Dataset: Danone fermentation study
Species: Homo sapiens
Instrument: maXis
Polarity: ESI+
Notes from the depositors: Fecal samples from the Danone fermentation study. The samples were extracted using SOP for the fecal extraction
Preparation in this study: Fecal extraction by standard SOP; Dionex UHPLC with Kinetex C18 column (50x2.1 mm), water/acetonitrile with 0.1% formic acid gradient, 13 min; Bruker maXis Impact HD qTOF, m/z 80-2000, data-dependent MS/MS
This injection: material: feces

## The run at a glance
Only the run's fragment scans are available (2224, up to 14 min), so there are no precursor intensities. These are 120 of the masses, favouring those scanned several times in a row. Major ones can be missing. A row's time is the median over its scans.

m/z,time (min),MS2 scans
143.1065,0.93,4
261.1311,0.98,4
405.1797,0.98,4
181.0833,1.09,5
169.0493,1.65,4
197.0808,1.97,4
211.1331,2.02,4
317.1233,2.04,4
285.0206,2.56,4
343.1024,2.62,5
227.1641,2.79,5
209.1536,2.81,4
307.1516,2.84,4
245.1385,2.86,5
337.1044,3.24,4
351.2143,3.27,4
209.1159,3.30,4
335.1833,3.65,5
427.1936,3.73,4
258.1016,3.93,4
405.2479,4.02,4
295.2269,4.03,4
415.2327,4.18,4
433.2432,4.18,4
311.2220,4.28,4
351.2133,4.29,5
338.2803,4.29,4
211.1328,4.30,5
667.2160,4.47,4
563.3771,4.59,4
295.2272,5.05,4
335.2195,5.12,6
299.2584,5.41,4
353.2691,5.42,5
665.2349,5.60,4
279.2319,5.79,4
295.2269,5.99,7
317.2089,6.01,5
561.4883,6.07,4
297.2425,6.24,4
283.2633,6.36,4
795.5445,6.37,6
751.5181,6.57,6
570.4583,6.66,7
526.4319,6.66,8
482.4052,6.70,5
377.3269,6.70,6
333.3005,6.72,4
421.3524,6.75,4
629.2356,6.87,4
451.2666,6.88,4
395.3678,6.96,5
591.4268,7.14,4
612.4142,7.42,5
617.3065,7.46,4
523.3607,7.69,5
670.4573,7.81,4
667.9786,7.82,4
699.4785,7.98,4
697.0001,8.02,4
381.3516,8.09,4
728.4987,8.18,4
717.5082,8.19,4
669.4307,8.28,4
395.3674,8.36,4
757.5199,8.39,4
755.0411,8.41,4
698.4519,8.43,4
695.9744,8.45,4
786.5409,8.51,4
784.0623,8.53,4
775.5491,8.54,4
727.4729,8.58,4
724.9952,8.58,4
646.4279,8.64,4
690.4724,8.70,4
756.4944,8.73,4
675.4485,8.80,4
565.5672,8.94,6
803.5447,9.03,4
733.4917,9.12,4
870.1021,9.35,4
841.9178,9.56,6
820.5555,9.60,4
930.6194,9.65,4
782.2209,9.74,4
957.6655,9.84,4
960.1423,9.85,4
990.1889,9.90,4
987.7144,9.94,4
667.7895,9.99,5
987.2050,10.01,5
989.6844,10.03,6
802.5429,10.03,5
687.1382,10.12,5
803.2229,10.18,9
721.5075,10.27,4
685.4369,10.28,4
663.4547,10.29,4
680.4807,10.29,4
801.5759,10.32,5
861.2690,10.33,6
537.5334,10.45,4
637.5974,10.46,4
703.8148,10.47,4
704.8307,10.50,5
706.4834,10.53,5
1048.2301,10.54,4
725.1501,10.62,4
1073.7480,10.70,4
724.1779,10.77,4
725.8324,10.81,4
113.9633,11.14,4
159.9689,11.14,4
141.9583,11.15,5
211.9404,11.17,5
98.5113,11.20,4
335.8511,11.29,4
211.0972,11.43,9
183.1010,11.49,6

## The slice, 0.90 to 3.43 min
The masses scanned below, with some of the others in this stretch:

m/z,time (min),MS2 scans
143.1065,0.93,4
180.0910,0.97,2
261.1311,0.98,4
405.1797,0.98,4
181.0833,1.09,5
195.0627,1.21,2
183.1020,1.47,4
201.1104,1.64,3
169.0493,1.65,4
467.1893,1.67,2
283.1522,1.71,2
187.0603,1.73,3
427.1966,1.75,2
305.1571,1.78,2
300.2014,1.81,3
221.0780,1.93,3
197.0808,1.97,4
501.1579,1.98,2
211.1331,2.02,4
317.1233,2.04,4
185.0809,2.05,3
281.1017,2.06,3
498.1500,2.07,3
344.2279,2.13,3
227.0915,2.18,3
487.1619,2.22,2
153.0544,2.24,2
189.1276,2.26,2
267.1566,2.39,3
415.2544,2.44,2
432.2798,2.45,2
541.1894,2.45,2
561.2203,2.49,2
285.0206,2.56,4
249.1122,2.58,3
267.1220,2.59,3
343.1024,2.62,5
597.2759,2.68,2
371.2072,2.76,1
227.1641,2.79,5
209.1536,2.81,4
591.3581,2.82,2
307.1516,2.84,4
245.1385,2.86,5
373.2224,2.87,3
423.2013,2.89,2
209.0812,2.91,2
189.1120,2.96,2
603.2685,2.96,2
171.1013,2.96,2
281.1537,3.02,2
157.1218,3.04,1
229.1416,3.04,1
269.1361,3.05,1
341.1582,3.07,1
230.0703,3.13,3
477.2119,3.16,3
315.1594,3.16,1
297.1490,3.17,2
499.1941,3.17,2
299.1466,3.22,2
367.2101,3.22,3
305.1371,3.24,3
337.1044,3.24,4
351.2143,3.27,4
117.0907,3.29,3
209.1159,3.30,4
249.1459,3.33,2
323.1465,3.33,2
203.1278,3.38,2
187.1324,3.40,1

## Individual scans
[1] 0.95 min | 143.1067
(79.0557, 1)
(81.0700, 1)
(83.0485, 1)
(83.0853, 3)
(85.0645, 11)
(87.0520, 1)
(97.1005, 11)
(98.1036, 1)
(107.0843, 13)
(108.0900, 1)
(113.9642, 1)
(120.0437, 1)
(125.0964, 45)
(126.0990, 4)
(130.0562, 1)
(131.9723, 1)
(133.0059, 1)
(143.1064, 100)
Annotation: Ion formula C8H15O2+; adduct and structure open.
Peaks: 83.0853: C6H11+ (C2H4O2 lost); 85.0645: C5H9O+ (C3H6O lost); 97.1005: C7H13+ (CH2O2 lost); 107.0843: C8H11+ (2 H2O lost); 125.0964: C8H13O+ (H2O lost); 143.1064: precursor

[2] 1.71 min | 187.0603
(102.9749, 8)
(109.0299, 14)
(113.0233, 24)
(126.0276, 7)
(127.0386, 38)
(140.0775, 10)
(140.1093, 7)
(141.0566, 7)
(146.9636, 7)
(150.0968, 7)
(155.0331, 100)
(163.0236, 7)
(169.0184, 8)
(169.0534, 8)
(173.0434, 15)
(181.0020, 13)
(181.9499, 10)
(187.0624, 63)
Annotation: Neutral losses: CH4O to 155.0331, C2H4O2 to 127.0386. Formula candidates: C8H11O5+ 0.82. Top candidate: [M+H]+ of C8H10O5. If C8H11O5+: fragment formulas: 173.0434 C7H9O5+, 155.0331 C7H7O4+, 127.0386 C6H7O3+, 113.0233 C5H5O3+.

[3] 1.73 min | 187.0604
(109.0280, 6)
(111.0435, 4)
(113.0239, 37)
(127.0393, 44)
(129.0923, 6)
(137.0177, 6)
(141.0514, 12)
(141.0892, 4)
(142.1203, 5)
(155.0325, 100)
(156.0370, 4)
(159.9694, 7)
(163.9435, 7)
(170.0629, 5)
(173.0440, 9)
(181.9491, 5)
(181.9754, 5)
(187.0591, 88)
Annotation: C8H11O5+; most likely C8H10O5 as [M+H]+. No structure assigned. This scan alone may not settle the call.
Ranked candidates for C8H10O5 [M+H]+: COC1OCC2=CC(=O)OC2C1O: 0.23; COC(=O)C1C(=O)OC2OCCC21: 0.07; COC1OCC(O)C2OC(=O)C=C12: 0.07; methyl 5-hydroxy-4,5-dimethyl-2-oxofuran-3-carboxylate, COC(=O)C1=C(C)C(C)(O)OC1=O: 0.04; not listed: 0.59
Peaks: 109.0280: C6H5O2+ (C2H6O3 lost); 113.0239: C5H5O3+ (C3H6O2 lost); 127.0393: C6H7O3+ (C2H4O2 lost); 155.0325: C7H7O4+ (CH4O lost); 173.0440: C7H9O5+ (CH2 lost); 187.0591: precursor

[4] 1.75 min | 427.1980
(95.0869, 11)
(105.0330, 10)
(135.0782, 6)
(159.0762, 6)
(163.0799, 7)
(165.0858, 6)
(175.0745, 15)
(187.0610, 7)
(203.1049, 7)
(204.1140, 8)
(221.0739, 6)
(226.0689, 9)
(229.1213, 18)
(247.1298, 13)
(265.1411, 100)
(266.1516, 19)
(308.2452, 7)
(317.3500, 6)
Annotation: C21H31O9+; most likely C21H30O9 as [M+H]+. No structure assigned. This scan alone may not settle the call.
Peaks: 105.0330: C7H5O+; 175.0745: C11H11O2+; 203.1049: C13H15O2+; 229.1213: C15H17O2+ (C6H14O7 lost); 265.1411: C15H21O4+ (C6H10O5 lost); 266.1516: C15H22O4+•

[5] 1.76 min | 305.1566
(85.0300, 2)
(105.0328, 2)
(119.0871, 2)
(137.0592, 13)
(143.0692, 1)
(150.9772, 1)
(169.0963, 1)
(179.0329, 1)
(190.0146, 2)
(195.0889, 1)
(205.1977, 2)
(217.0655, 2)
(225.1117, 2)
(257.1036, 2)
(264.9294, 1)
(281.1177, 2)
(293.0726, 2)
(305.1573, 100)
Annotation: Ion formula C12H26NaO7+; adduct and structure open. This ion alone may not settle the call.

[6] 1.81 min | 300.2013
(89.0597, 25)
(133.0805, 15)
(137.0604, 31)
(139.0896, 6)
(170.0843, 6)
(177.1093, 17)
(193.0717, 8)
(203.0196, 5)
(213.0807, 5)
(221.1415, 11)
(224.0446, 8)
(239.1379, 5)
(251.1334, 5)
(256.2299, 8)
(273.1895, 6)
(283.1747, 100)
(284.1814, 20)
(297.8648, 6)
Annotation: [M+NH4]+ of C12H26O7; best candidate, uncertain: Hexaethylene glycol, OCCOCCOCCOCCOCCOCCO. This scan alone may not settle the call.
Ranked candidates for C12H26O7 [M+NH4]+: Hexaethylene glycol, OCCOCCOCCOCCOCCOCCO: 0.54; not listed: 0.46
Peaks: 89.0597: C4H9O2+; 283.1747: C12H27O7+ (NH3 lost)

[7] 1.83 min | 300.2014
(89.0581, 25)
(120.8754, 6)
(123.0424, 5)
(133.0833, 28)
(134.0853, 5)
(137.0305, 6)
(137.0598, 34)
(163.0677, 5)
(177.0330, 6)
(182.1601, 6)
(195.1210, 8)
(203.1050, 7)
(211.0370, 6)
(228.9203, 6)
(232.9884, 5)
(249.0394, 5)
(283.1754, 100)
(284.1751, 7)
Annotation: [M+NH4]+ of C12H26O7; best candidate, uncertain: Hexaethylene glycol, OCCOCCOCCOCCOCCOCCO. This scan alone may not settle the call.
Ranked candidates for C12H26O7 [M+NH4]+: Hexaethylene glycol, OCCOCCOCCOCCOCCOCCO: 0.54; not listed: 0.46
Peaks: 137.0598: C8H9O2+; 195.1210: C8H19O5+ (C4H11NO2 lost); 283.1754: C12H27O7+ (NH3 lost)

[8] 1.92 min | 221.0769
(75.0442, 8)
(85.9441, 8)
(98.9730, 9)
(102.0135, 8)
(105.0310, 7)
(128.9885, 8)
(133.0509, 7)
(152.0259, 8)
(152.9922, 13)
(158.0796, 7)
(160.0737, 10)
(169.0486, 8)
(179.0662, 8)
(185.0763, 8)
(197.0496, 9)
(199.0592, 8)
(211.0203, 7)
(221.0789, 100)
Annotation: Best ion formula, uncertain: C10H14NaO4+. This scan alone may not settle the call.

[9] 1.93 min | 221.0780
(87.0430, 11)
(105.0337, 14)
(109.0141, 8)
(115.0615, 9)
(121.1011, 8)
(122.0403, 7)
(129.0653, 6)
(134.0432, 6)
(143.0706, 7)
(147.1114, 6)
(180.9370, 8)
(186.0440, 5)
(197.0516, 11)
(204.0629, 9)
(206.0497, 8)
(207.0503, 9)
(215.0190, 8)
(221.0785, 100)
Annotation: Best ion formula, uncertain: C10H14NaO4+. This scan alone may not settle the call.

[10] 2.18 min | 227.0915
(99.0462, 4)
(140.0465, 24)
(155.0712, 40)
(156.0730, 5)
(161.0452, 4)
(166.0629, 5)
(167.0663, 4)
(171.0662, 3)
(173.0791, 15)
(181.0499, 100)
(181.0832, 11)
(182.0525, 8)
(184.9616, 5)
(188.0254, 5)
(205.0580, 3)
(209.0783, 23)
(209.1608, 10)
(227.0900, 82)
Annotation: C11H15O5+; most likely C11H14O5 as [M+H]+. No structure assigned. Class: Organooxygen compounds.
Ranked candidates for C11H14O5 [M+H]+: COc1cc(C(=O)CCO)cc(OC)c1O: 0.33; 3-hydroxy-1-(2-hydroxy-4,5-dimethoxyphenyl)propan-1-one, COc1cc(O)c(C(=O)CCO)cc1OC: 0.15; 3-hydroxy-1-(3-hydroxy-4,5-dimethoxyphenyl)propan-1-one, COc1cc(C(=O)CCO)cc(O)c1OC: 0.06; 3-hydroxy-1-(2-hydroxy-4,6-dimethoxyphenyl)propan-1-one, COc1cc(O)c(C(=O)CCO)c(OC)c1: 0.03; not listed: 0.43
Peaks: 140.0465: C7H8O3+•; 181.0499: C9H9O4+ (C2H6O lost); 227.0900: precursor

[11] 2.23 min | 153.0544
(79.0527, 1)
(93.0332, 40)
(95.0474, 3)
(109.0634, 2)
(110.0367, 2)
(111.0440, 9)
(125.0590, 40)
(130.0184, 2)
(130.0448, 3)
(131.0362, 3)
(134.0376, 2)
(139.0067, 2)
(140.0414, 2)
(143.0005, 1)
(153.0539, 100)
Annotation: Vanillin, COc1cc(C=O)ccc1O; C8H8O3, [M+H]+. No standard was run. Class: Phenols.
Ranked candidates for C8H8O3 [M+H]+: Vanillin, COc1cc(C=O)ccc1O: 0.94; not listed: 0.06
Peaks: 93.0332: C6H5O+ (C2H4O2 lost); 111.0440: C6H7O2+ (C2H2O lost); 125.0590: C7H9O2+ (CO lost); 153.0539: precursor

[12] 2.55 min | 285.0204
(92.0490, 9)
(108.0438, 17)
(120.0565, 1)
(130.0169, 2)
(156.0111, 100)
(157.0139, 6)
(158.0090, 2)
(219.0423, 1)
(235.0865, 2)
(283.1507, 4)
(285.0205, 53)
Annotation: Sulfachloropyridazine, Nc1ccc(S(=O)(=O)Nc2ccc(Cl)nn2)cc1; C10H9ClN4O2S, [M+H]+. No standard was run. Class: Benzene and substituted derivatives.
Ranked candidates for C10H9ClN4O2S [M+H]+: Sulfachloropyridazine, Nc1ccc(S(=O)(=O)Nc2ccc(Cl)nn2)cc1: 0.91; Sulfaclozine, Nc1ccc(S(=O)(=O)Nc2cncc(Cl)n2)cc1: 0.04; not listed: 0.05
Peaks: 92.0490: C6H6N+ (C4H4ClN3O2S lost); 108.0438: C6H6NO+ (C4H4ClN3OS lost); 156.0111: C6H6NO2S+ (C4H4ClN3 lost); 285.0205: precursor

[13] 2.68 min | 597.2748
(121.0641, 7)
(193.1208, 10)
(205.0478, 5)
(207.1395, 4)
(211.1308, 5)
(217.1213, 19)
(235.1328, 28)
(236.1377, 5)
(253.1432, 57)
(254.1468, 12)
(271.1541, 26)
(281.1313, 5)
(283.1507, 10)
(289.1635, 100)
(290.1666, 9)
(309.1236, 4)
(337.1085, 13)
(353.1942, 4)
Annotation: C26H45O15+; most likely C26H44O15 as [M+H]+. No structure assigned.
Peaks: 121.0641: C8H9O+; 193.1208: C12H17O2+; 205.0478: C11H9O4+; 217.1213: C14H17O2+; 235.1328: C14H19O3+; 253.1432: C14H21O4+; 271.1541: C14H23O5+; 281.1313: C22H17+; 289.1635: C14H25O6+; 353.1942: C19H29O6+

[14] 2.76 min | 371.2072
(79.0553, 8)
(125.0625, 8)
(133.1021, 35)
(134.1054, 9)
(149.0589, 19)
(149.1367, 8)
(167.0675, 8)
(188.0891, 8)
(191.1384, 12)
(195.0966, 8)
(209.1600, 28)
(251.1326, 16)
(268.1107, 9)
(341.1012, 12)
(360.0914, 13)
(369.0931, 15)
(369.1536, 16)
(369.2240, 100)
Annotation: Ion formula C19H31O7+; adduct and structure open. This scan alone may not settle the call. Much of the strong signal is not assigned to this ion.

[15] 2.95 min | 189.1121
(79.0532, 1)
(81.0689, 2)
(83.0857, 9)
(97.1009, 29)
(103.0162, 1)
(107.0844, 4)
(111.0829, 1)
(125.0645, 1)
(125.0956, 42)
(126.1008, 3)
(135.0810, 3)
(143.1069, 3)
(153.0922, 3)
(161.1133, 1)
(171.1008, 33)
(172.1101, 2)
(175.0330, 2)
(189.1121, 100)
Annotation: [M+H]+, C9H16O4, O=C(O)CCCCCCCC(=O)O, Azelaic acid [level 2] Lipid shorthand: FA 9:1;O2. Belongs to Lipids and lipid-like molecules > Fatty Acyls.
Peaks: 83.0857: C6H11+ (C3H6O4 lost); 97.1009: C7H13+ (C2H4O4 lost); 107.0844: C8H11+; 125.0956: C8H13O+ (CH2O2 + H2O lost); 143.1069: C8H15O2+ (CH2O2 lost); 171.1008: C9H15O3+ (H2O lost); 189.1121: precursor

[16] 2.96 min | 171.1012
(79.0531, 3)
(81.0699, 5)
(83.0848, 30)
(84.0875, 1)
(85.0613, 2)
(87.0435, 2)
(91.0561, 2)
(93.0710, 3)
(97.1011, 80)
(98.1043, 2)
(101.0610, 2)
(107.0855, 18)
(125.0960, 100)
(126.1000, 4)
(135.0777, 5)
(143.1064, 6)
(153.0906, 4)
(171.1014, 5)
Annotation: Comes out with scan 15, and together they fit one molecule, C9H16O4, as [M+H]+ there and [M+H-H2O]+ here. So this ion is probably C9H15O3+.
Peaks: 81.0699: C6H9+ (C3H6O3 lost); 83.0848: C6H11+ (C3H4O3 lost); 97.1011: C7H13+ (C2H2O3 lost); 107.0855: C8H11+ (CH2O2 + H2O lost); 125.0960: C8H13O+ (CH2O2 lost); 143.1064: C8H15O2+ (CO lost); 171.1014: precursor

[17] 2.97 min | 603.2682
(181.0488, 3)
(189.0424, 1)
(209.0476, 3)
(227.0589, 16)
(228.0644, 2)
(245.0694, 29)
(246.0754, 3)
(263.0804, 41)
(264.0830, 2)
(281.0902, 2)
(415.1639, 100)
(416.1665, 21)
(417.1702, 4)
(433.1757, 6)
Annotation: Formula candidates: C32H40N2NaO8+ 0.16.

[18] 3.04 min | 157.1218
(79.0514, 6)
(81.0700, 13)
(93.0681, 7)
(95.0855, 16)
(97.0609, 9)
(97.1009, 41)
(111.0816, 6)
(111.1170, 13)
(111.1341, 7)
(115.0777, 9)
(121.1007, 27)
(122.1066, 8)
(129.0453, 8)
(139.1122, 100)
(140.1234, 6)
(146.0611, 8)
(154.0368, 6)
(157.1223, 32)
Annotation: C9H17O2+; most likely C9H16O2 as [M+H]+. No structure assigned. Class: Lactones. This scan alone may not settle the call.
Ranked candidates for C9H16O2 [M+H]+: Delta-nonalactone, CCCCC1CCCC(=O)O1: 0.22; -Nonanolactone, CCCCCC1CCC(=O)O1: 0.07; 3-Methyl-4-octanolide, CCCCC1OC(=O)CC1C: 0.05; not listed: 0.66
Peaks: 81.0700: C6H9+ (C3H8O2 lost); 95.0855: C7H11+ (C2H6O2 lost); 97.1009: C7H13+ (C2H4O2 lost); 111.1170: C8H15+ (CH2O2 lost); 121.1007: C9H13+ (2 H2O lost); 139.1122: C9H15O+ (H2O lost); 157.1223: precursor

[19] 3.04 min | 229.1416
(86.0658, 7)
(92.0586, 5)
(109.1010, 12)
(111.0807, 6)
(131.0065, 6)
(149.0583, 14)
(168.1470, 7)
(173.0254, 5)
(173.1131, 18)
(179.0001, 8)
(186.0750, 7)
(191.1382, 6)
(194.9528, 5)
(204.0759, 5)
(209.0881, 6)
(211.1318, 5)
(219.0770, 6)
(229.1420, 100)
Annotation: Small ions: 109.1010 C8H13+.

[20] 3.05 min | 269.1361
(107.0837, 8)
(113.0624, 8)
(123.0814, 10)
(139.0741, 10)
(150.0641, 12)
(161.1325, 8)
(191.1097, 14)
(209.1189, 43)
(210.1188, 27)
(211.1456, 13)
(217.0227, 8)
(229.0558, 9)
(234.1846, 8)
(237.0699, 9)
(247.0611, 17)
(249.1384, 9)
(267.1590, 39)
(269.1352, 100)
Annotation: Neutral losses: C6H10O5 to 107.0837.

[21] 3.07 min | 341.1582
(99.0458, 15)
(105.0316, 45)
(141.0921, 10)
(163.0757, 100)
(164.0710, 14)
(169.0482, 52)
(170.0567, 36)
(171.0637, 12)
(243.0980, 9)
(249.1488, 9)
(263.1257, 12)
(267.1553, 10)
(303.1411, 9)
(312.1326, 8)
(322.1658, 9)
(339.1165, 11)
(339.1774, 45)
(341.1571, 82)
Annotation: C17H25O7+; most likely C17H24O7 as [M+H]+. No structure assigned. This scan alone may not settle the call.
Peaks: 163.0757: C10H11O2+ (C7H14O5 lost); 169.0482: C8H9O4+ (C9H16O3 lost); 170.0567: C8H10O4+•; 171.0637: C8H11O4+ (C9H14O3 lost); 249.1488: C15H21O3+ (C2H4O4 lost); 263.1257: C15H19O4+ (C2H6O3 lost); 303.1411: C14H23O7+ (C3H2 lost); 341.1571: precursor

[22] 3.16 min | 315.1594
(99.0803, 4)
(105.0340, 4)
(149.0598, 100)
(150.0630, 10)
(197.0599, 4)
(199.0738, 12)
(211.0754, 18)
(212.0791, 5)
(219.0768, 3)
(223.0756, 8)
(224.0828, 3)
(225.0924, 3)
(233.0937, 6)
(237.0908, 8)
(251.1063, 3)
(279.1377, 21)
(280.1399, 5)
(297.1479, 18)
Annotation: Ion formula C19H23O4+; adduct and structure open.
Peaks: 105.0340: C7H5O+; 149.0598: C9H9O2+ (C10H14O2 lost); 197.0599: C13H9O2+ (C6H14O2 lost); 199.0738: C13H11O2+ (C6H12O2 lost); 211.0754: C14H11O2+ (C5H12O2 lost); 237.0908: C16H13O2+; 279.1377: C19H19O2+ (2 H2O lost); 297.1479: C19H21O3+ (H2O lost)

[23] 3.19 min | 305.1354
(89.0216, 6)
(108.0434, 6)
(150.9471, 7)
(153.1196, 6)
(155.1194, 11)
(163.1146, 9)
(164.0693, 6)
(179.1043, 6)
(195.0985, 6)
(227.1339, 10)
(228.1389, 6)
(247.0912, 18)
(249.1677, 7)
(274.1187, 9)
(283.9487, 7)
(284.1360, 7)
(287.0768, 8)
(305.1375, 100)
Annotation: No annotation.

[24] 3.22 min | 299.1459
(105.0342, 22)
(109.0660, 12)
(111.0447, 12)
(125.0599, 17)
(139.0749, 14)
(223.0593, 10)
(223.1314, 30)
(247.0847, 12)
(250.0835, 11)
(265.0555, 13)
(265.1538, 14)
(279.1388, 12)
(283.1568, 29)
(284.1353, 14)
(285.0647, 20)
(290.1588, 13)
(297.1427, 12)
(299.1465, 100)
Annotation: Neutral losses: HF to 279.1388.

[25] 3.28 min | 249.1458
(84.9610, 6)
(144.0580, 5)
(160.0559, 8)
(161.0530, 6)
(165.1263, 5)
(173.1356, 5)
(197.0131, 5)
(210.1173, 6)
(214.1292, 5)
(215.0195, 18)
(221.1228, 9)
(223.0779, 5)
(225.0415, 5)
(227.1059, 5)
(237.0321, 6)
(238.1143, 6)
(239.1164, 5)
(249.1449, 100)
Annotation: Unknown.

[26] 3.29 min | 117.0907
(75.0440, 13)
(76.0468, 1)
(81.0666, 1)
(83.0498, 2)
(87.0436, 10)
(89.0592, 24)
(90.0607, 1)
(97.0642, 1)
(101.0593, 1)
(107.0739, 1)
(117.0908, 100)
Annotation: C6H13O2+; most likely C6H12O2 as [M+H]+. No structure assigned. Class: Fatty Acyls.
Ranked candidates for C6H12O2 [M+H]+: hexanoate, CCCCCC(=O)O: 0.37; 4-Methylvaleric acid, CC(C)CCC(=O)O: 0.07; 2-Methylvaleric Acid, CCCC(C)C(=O)O: 0.04; 2,2-dimethylbutyric acid, CCC(C)(C)C(=O)O: 0.03; 2-ethylbutyric acid, CCC(CC)C(=O)O: 0.03; not listed: 0.46
Peaks: 75.0440: C3H7O2+ (C3H6 lost); 83.0498: C5H7O+; 87.0436: C4H7O2+ (C2H6 lost); 89.0592: C4H9O2+ (C2H4 lost); 117.0908: precursor

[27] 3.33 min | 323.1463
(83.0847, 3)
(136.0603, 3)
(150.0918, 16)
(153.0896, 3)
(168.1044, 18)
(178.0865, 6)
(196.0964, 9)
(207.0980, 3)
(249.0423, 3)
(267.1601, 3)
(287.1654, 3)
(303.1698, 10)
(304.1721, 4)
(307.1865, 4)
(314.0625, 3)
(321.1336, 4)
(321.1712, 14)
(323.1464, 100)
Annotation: Small ions: 83.0847 C6H11+.

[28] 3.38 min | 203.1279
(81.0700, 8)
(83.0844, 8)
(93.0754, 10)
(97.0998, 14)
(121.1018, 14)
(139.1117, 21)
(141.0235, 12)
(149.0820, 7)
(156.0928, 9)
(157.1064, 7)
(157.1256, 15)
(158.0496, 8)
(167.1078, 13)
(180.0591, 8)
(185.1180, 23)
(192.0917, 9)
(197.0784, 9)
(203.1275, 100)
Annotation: Neutral losses: CH2O2 + H2O to 139.1117. Small ions: 139.1117 C9H15O+, 83.0844 C6H11+, 81.0700 C6H9+.

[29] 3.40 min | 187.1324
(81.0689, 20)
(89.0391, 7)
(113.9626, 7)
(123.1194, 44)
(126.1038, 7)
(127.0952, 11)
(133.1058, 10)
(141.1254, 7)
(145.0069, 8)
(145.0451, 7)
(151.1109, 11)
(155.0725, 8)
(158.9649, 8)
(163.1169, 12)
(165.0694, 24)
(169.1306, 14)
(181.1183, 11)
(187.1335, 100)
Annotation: Best ion formula, uncertain: C10H19O3+.

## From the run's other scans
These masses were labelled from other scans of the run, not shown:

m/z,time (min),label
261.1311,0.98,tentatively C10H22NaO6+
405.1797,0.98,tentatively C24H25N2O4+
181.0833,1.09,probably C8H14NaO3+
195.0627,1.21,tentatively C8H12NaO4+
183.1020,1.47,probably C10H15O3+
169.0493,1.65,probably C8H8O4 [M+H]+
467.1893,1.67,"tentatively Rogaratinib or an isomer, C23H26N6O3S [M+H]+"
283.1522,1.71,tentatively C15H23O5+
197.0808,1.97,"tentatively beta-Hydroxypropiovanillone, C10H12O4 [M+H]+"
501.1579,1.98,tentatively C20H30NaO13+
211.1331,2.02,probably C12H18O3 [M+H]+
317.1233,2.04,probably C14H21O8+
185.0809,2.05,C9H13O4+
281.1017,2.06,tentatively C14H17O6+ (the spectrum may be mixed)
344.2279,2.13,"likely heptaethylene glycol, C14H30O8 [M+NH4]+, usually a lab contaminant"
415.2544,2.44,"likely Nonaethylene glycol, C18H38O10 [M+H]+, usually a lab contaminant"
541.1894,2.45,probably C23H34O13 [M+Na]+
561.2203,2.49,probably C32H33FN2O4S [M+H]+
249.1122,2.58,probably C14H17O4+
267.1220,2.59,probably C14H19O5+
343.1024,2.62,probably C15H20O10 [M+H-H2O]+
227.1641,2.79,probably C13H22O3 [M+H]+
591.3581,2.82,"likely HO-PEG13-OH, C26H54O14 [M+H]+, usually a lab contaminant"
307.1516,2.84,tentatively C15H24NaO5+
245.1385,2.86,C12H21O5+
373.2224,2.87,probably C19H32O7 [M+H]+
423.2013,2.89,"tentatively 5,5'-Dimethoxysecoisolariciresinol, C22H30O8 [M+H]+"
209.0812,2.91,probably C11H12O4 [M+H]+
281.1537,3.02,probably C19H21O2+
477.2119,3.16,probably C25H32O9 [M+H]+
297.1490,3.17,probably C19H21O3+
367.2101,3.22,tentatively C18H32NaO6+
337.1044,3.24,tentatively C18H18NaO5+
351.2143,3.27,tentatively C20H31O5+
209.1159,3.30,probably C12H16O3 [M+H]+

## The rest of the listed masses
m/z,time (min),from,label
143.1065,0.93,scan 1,C8H15O2+
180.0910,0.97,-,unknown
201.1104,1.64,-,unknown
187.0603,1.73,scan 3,probably C8H10O5 [M+H]+
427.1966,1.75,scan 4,probably C21H30O9 [M+H]+
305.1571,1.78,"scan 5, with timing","probably [M+Na]+ of the molecule that gives 300.2014 (tentatively Hexaethylene glycol), usually a lab contaminant"
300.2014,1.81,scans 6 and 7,"tentatively Hexaethylene glycol, C12H26O7 [M+NH4]+, usually a lab contaminant"
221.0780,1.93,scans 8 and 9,tentatively C10H14NaO4+
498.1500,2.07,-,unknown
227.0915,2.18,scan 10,probably C11H14O5 [M+H]+
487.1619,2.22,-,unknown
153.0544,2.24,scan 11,"Vanillin, C8H8O3 [M+H]+"
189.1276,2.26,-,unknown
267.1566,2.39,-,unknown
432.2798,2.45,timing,"probably [M+NH4]+ of the molecule that gives 415.2544 (likely Nonaethylene glycol), usually a lab contaminant"
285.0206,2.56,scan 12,"Sulfachloropyridazine, C10H9ClN4O2S [M+H]+, often an added standard"
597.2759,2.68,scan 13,probably C26H44O15 [M+H]+
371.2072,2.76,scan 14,probably C19H31O7+ (the spectrum may be mixed)
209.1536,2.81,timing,probably [M+H-H2O]+ of the molecule that gives 227.1641 (C13H22O3)
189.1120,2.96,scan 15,"putatively Azelaic acid, C9H16O4 [M+H]+"
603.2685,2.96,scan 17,unknown
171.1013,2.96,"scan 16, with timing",probably [M+H-H2O]+ of the molecule that gives 189.1120 (putatively Azelaic acid)
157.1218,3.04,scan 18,probably C9H16O2 [M+H]+
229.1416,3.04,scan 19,unknown
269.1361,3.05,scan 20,unknown
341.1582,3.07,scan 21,probably C17H24O7 [M+H]+
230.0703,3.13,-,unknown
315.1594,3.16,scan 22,C19H23O4+
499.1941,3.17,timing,probably [M+Na]+ of the molecule that gives 477.2119 (C25H32O9)
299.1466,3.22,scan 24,unknown
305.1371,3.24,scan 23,unknown
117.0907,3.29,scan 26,probably C6H12O2 [M+H]+
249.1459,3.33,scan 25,unknown
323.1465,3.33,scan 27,unknown
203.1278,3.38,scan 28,unknown
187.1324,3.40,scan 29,tentatively C10H19O3+

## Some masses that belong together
- At 1.81 min, 2 masses probably come from one molecule, tentatively Hexaethylene glycol (C12H26O7), usually a lab contaminant: 300.2014 [M+NH4]+ and 305.1571 [M+Na]+.
- At 2.44 min, 2 masses probably come from one molecule, likely Nonaethylene glycol (C18H38O10), usually a lab contaminant: 415.2544 [M+H]+ and 432.2798 [M+NH4]+.
- At 2.79 min, 2 masses probably come from one molecule, C13H22O3: 227.1641 [M+H]+ and 209.1536 [M+H-H2O]+.
- At 2.96 min, 2 masses probably come from one molecule, putatively Azelaic acid (C9H16O4): 189.1120 [M+H]+ and 171.1013 [M+H-H2O]+.
- At 3.16 min, 2 masses probably come from one molecule, C25H32O9: 477.2119 [M+H]+ and 499.1941 [M+Na]+.